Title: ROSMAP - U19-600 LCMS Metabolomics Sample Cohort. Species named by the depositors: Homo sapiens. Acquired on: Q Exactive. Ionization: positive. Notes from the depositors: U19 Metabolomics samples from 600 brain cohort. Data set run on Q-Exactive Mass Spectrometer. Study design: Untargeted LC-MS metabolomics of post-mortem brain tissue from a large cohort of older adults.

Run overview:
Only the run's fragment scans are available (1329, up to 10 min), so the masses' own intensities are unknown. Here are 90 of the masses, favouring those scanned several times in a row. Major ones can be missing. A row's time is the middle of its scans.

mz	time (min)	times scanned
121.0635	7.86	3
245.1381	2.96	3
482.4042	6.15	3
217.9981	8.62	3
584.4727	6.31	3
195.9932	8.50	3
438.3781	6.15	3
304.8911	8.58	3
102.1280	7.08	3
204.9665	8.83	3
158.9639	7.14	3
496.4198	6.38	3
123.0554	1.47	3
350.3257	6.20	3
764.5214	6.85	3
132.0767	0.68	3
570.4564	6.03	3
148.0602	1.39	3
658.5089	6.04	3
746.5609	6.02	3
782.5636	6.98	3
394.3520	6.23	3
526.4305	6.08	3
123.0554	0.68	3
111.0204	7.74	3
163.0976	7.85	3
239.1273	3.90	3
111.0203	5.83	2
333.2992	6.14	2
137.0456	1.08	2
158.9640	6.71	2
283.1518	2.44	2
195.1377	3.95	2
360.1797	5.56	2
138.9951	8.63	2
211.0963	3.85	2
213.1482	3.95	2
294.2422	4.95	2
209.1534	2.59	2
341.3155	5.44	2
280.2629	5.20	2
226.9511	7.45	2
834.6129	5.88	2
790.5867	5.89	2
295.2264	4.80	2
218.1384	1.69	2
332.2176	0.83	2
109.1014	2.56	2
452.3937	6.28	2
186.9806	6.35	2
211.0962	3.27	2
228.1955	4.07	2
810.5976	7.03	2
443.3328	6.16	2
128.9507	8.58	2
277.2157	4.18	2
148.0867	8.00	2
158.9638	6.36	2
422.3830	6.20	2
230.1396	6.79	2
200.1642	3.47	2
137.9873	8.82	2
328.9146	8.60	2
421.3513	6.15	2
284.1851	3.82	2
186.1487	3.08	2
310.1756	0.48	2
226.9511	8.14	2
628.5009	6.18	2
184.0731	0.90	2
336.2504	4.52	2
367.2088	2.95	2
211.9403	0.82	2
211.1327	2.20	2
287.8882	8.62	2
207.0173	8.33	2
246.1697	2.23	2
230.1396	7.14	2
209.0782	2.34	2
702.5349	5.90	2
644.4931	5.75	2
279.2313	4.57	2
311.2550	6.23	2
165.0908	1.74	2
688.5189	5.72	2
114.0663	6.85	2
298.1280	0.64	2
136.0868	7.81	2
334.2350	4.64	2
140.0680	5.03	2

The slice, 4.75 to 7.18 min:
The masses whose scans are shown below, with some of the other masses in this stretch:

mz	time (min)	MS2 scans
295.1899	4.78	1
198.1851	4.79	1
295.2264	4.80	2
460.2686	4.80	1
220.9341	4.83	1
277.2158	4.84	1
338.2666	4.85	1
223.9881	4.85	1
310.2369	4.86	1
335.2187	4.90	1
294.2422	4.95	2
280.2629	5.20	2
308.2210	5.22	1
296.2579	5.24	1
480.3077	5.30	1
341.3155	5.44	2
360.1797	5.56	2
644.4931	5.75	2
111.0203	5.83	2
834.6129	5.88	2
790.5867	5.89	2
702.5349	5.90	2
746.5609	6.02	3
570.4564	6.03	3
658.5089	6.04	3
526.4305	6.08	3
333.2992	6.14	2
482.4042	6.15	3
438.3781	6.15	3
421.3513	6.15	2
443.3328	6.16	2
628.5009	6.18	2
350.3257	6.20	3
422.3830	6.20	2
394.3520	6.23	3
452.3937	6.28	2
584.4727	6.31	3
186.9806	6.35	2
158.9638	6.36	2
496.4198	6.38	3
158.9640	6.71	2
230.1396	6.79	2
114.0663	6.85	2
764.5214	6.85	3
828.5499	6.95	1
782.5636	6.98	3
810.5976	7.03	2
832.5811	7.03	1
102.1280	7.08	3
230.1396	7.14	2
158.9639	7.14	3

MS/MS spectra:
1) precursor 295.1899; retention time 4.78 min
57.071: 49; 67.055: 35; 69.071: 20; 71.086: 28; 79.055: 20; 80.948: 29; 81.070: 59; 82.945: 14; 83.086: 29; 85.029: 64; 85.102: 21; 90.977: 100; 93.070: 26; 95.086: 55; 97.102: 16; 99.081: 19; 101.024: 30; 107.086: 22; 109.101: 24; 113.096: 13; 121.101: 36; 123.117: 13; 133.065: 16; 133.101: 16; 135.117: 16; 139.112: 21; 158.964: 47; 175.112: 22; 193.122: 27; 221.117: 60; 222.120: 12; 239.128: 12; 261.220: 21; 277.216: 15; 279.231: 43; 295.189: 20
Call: Best ion formula, uncertain: C17H27O4+.
Fragment ions: 57.071 C4H9+; 67.055 C5H7+; 69.071 C5H9+; 71.086 C5H11+; 79.055 C6H7+; 81.070 C6H9+; 83.086 C6H11+; 85.029 C4H5O2+; 85.102 C6H13+; 93.070 C7H9+; 95.086 C7H11+; 97.102 C7H13+; 99.081 C6H11O+; 101.024 C4H5O3+; 107.086 C8H11+; 109.101 C8H13+; 113.096 C7H13O+; 121.101 C9H13+; 123.117 C9H15+; 133.065 C9H9O+; 133.101 C10H13+; 135.117 C10H15+; 139.112 C9H15O+; 175.112 C12H15O+; 193.122 C12H17O2+; 221.117 C13H17O3+ (C4H10O lost); 239.128 C13H19O4+ (C4H8 lost); 295.189 C17H27O4+ (precursor)

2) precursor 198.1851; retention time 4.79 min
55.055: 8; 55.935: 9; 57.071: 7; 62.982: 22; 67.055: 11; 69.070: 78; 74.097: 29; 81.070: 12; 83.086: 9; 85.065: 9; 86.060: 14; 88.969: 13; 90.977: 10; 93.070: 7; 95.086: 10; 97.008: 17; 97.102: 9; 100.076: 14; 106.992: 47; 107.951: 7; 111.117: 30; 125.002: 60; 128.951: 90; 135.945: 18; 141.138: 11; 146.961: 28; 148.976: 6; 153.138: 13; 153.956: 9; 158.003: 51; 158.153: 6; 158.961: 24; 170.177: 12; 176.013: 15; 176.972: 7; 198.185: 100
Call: Likely inorganic or metal-containing ion. A better scan would help confirm this.

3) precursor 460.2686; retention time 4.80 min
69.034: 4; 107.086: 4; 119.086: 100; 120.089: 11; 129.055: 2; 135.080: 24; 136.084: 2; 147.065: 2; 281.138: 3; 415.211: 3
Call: Ranked ion formulas (unconfirmed): C26H38NO6+, score 0.86. If C26H38NO6+: peaks explained: 135.080 C9H11O+, 119.086 C9H11+, 107.086 C8H11+. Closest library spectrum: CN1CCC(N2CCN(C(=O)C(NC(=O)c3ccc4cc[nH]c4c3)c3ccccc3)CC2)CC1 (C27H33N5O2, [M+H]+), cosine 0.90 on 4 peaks; too weak to name it.

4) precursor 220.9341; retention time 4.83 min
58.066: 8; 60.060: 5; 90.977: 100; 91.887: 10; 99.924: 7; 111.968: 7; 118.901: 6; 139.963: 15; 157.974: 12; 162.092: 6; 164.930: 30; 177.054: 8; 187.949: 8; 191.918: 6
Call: Likely inorganic or metal-containing ion.

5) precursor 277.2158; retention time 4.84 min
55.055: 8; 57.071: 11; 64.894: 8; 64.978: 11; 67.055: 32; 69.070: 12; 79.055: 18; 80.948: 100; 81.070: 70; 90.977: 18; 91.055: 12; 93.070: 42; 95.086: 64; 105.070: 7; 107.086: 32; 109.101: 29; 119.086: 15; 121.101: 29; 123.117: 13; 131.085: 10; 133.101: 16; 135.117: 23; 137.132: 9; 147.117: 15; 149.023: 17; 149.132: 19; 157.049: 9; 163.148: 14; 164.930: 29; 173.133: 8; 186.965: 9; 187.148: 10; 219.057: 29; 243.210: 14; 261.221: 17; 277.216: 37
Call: Ion formula C18H29O2+; adduct and structure open.
Fragment ions: 55.055 C4H7+; 57.071 C4H9+; 67.055 C5H7+; 69.070 C5H9+; 79.055 C6H7+; 81.070 C6H9+; 91.055 C7H7+; 93.070 C7H9+; 95.086 C7H11+; 105.070 C8H9+; 107.086 C8H11+; 109.101 C8H13+; 119.086 C9H11+; 121.101 C9H13+; 123.117 C9H15+; 131.085 C10H11+; 133.101 C10H13+; 135.117 C10H15+; 137.132 C10H17+; 147.117 C11H15+; 149.132 C11H17+; 163.148 C12H19+; 173.133 C13H17+; 187.148 C14H19+ (C4H10O2 lost); 277.216 C18H29O2+ (precursor)

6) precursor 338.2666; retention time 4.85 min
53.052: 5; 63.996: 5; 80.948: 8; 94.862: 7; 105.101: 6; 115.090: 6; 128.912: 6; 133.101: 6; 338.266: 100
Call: Ion formula C18H37NNaO3+; adduct and structure open. This ion alone may not settle the call.

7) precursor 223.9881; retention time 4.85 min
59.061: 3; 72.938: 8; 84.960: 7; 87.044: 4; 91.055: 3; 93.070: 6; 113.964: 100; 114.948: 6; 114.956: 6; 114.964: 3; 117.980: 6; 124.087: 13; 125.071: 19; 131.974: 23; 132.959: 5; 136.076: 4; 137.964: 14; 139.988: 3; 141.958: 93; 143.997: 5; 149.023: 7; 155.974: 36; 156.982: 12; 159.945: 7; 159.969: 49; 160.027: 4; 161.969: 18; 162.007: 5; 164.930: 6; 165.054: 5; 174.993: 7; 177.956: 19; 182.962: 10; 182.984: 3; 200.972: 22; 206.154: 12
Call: Likely inorganic or metal-containing ion.

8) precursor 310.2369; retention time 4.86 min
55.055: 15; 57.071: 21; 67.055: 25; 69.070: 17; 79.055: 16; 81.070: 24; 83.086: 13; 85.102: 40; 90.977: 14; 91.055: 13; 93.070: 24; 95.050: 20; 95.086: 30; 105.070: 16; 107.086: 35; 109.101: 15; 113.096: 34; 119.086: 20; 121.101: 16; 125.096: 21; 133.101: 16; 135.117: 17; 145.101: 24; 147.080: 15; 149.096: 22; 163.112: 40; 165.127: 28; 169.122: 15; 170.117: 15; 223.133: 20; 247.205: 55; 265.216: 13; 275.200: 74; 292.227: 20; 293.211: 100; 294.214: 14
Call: Tentatively the lipid FA 18:3;O2 amide (C18H31NO3, [M+H]+).
Fragment ions: 55.055 C4H7+; 57.071 C4H9+; 67.055 C5H7+; 69.070 C5H9+; 79.055 C6H7+; 81.070 C6H9+; 83.086 C6H11+; 85.102 C6H13+; 91.055 C7H7+; 93.070 C7H9+; 95.050 C6H7O+; 95.086 C7H11+; 105.070 C8H9+; 107.086 C8H11+; 109.101 C8H13+; 113.096 C7H13O+; 119.086 C9H11+; 121.101 C9H13+; 125.096 C8H13O+; 133.101 C10H13+; 135.117 C10H15+; 145.101 C11H13+; 147.080 C10H11O+; 149.096 C10H13O+; 163.112 C11H15O+; 165.127 C11H17O+; 169.122 C10H17O2+; 170.117 C9H16NO2+; 223.133 C13H19O3+ (C5H13N lost); 247.205 C17H27O+ (CH5NO2 lost); 265.216 C17H29O2+ (CH3NO lost); 292.227 C18H30NO2+ (H2O lost); 293.211 C18H29O3+ (NH3 lost)

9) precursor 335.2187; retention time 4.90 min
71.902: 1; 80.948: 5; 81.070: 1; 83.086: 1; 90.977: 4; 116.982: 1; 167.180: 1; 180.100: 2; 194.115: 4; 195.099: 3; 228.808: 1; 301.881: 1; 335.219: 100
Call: Ion formula C18H32NaO4+; adduct and structure open. A better scan would help confirm this.

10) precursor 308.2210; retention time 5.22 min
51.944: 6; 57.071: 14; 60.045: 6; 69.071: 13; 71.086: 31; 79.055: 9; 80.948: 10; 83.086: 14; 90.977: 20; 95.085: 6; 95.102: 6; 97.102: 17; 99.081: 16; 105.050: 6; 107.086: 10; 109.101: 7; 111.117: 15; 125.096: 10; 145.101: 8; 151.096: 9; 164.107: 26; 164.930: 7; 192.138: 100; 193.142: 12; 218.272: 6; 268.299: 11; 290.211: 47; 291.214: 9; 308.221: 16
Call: Ion formula C18H30NO3+; adduct and structure open.
Fragment ions: 57.071 C4H9+; 60.045 C2H6NO+; 69.071 C5H9+; 71.086 C5H11+; 79.055 C6H7+; 83.086 C6H11+; 95.085 C7H11+; 97.102 C7H13+; 99.081 C6H11O+; 107.086 C8H11+; 109.101 C8H13+; 111.117 C8H15+; 125.096 C8H13O+; 145.101 C11H13+; 164.107 C10H14NO+; 192.138 C12H18NO+; 308.221 C18H30NO3+ (precursor)

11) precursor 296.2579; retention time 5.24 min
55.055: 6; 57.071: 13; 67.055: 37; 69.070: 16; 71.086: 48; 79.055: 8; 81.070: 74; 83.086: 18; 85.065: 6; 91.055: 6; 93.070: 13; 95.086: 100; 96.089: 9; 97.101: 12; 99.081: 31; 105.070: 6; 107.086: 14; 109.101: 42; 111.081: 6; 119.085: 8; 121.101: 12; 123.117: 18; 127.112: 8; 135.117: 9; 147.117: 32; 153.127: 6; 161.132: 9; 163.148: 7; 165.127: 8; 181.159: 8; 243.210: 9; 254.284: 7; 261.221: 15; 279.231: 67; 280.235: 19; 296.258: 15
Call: Ion formula C18H34NO2+; adduct and structure open.
Fragment ions: 55.055 C4H7+; 57.071 C4H9+; 67.055 C5H7+; 69.070 C5H9+; 71.086 C5H11+; 79.055 C6H7+; 81.070 C6H9+; 83.086 C6H11+; 85.065 C5H9O+; 91.055 C7H7+; 93.070 C7H9+; 95.086 C7H11+; 97.101 C7H13+; 99.081 C6H11O+; 105.070 C8H9+; 107.086 C8H11+; 109.101 C8H13+; 111.081 C7H11O+; 119.085 C9H11+; 121.101 C9H13+; 123.117 C9H15+; 127.112 C8H15O+; 135.117 C10H15+; 147.117 C11H15+; 153.127 C10H17O+; 161.132 C12H17+; 163.148 C12H19+; 165.127 C11H17O+; 181.159 C12H21O+; 243.210 C18H27+ (2 H2O + NH3 lost); 261.221 C18H29O+ (H2O + NH3 lost); 296.258 C18H34NO2+ (precursor)

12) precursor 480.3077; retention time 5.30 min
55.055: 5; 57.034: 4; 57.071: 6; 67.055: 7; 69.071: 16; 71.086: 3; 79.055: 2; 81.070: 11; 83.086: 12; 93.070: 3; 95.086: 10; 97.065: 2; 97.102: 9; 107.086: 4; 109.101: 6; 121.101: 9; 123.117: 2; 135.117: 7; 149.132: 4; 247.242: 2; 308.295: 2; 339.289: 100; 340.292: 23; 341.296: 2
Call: LPE 18:1, C23H46NO7P, [M+H]+; lysophosphatidylethanolamine by its class-specific fragments.
Fragment ions: 55.055 C4H7+; 57.034 C3H5O+; 57.071 C4H9+; 67.055 C5H7+; 69.071 C5H9+; 81.070 C6H9+; 83.086 C6H11+; 95.086 C7H11+; 97.102 C7H13+; 109.101 C8H13+; 121.101 C9H13+; 135.117 C10H15+; 339.289 C21H39O3+

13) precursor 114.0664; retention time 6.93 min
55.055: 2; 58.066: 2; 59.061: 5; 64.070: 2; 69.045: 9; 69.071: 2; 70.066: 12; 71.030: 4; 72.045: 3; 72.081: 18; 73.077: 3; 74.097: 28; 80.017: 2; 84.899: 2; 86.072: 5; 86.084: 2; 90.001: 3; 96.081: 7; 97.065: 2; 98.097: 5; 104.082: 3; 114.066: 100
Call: Best ion formula, uncertain: C4H8N3O+. This spectrum alone may not be enough to confirm it.

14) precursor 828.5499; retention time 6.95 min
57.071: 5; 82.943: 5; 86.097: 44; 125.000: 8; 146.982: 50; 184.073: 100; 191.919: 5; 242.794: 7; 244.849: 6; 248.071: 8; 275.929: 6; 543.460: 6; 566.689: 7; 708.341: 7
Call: Likely the lipid PC 40:9 (C48H78NO8P, [M+H]+).
Fragment ions: 57.071 C4H9+; 86.097 C5H12N+; 125.000 C2H6O4P+; 184.073 C5H15NO4P+; 248.071 C16H10NO2+

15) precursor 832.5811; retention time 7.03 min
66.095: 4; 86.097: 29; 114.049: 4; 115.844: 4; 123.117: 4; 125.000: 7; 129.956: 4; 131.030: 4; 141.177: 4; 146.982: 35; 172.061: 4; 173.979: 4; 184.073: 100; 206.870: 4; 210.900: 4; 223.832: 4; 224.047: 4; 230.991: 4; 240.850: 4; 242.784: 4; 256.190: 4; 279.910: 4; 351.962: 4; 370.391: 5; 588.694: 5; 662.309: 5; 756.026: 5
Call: Best ion formula, uncertain: C46H84NNaO8P+. Likely class: Glycerophospholipids.
Fragment ions: 86.097 C5H12N+; 123.117 C9H15+; 146.982 C2H5NaO4P+

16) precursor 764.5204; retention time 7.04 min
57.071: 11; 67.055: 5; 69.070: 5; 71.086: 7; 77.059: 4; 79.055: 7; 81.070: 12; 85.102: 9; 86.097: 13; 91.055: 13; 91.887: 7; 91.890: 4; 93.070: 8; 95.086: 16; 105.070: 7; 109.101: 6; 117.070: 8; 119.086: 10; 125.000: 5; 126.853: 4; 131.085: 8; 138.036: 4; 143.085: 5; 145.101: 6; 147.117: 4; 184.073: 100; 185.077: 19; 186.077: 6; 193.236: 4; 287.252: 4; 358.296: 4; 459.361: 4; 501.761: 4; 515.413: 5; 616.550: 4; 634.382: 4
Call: Best ion formula, uncertain: C43H75NO8P+. Likely class: Glycerophospholipids.
Fragment ions: 57.071 C4H9+; 67.055 C5H7+; 69.070 C5H9+; 71.086 C5H11+; 79.055 C6H7+; 81.070 C6H9+; 85.102 C6H13+; 86.097 C5H12N+; 91.055 C7H7+; 93.070 C7H9+; 95.086 C7H11+; 105.070 C8H9+; 109.101 C8H13+; 117.070 C9H9+; 119.086 C9H11+; 125.000 C2H6O4P+; 131.085 C10H11+; 143.085 C11H11+; 145.101 C11H13+; 184.073 C5H15NO4P+

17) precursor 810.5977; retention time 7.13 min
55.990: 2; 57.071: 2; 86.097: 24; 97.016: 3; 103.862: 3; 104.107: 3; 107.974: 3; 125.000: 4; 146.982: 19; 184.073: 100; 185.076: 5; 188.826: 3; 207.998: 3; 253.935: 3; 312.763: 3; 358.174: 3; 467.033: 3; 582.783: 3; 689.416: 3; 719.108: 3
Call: Tentatively the lipid PC 38:4 (C46H84NO8P, [M+H]+). This ion alone may not settle the call.
Fragment ions: 86.097 C5H12N+; 184.073 C5H15NO4P+

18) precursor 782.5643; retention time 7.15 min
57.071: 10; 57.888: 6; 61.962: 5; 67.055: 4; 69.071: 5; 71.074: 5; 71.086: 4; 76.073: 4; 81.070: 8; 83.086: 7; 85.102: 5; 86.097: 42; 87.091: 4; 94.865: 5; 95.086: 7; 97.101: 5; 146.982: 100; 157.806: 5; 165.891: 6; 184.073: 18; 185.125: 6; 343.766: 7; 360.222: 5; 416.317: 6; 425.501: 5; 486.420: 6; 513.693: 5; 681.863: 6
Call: Best ion formula, uncertain: C42H82NNaO8P+.
Fragment ions: 57.071 C4H9+; 67.055 C5H7+; 69.071 C5H9+; 71.086 C5H11+; 81.070 C6H9+; 83.086 C6H11+; 85.102 C6H13+; 86.097 C5H12N+; 95.086 C7H11+; 97.101 C7H13+; 146.982 C2H5NaO4P+; 416.317 C26H42NO3+

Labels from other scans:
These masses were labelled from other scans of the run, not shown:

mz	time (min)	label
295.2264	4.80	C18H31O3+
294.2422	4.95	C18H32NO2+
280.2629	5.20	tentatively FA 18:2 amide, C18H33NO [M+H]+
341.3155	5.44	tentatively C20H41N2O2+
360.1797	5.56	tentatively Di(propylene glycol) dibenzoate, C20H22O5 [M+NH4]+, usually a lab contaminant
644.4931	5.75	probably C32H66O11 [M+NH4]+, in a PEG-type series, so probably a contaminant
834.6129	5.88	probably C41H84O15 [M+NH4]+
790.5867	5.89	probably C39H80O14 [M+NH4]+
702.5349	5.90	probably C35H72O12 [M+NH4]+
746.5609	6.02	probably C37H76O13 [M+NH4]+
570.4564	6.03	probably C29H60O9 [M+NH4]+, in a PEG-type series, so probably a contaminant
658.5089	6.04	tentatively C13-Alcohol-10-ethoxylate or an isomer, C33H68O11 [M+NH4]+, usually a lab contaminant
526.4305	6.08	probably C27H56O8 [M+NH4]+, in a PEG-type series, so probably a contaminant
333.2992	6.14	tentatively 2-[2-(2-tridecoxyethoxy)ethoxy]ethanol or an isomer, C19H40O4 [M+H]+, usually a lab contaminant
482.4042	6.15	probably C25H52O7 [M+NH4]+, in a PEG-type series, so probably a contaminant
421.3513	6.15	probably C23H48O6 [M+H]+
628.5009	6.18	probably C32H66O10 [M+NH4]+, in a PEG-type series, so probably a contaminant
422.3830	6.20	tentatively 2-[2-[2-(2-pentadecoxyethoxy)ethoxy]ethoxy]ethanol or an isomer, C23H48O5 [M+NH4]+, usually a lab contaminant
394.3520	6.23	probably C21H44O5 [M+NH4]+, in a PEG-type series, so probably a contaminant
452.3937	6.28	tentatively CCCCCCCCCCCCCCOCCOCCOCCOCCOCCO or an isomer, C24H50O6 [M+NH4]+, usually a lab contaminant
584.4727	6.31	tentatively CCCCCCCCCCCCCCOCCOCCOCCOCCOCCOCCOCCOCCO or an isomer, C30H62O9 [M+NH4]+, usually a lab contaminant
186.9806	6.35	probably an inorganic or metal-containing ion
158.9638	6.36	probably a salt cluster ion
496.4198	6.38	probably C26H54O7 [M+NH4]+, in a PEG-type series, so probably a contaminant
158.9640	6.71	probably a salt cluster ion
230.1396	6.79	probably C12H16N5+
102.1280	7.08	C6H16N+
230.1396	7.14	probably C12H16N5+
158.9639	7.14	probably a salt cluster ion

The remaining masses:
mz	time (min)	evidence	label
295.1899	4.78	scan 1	tentatively C17H27O4+
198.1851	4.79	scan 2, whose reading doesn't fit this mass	no label
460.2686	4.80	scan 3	no label
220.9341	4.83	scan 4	probably an inorganic or metal-containing ion
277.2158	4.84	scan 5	C18H29O2+
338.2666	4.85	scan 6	probably C18H37NNaO3+
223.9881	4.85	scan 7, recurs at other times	probably an inorganic or metal-containing ion (perhaps background, or a peak's tail)
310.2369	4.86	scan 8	tentatively FA 18:3;O2 amide, C18H31NO3 [M+H]+
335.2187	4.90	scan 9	probably C18H32NaO4+
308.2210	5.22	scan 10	C18H30NO3+
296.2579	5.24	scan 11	C18H34NO2+
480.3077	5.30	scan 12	LPE 18:1, C23H46NO7P [M+H]+
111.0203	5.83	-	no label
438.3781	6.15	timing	probably [M+NH4]+ of the molecule that gives 421.3513 (C23H48O6)
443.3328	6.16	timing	probably [M+Na]+ of the molecule that gives 421.3513 (C23H48O6)
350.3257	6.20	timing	probably [M+NH4]+ of the molecule that gives 333.2992 (tentatively 2-[2-(2-tridecoxyethoxy)ethoxy]ethanol or an isomer), usually a lab contaminant
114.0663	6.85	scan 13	tentatively C4H8N3O+
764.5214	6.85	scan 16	tentatively C43H75NO8P+
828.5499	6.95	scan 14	likely PC 40:9, C48H78NO8P [M+H]+
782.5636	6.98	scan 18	tentatively C42H82NNaO8P+
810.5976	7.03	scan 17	tentatively PC 38:4, C46H84NO8P [M+H]+
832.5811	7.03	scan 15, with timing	probably [M+Na]+ of the molecule that gives 810.5976 (tentatively PC 38:4)

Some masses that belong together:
- At 6.14 min, 2 masses probably come from one molecule, tentatively 2-[2-(2-tridecoxyethoxy)ethoxy]ethanol or an isomer (C19H40O4), usually a lab contaminant: 333.2992 [M+H]+ and 350.3257 [M+NH4]+.
- At 6.15 min, 3 masses probably come from one molecule, C23H48O6: 421.3513 [M+H]+, 443.3328 [M+Na]+ and 438.3781 [M+NH4]+.
- At 7.03 min, 2 masses probably come from one molecule, tentatively PC 38:4 (C46H84NO8P): 810.5976 [M+H]+ and 832.5811 [M+Na]+.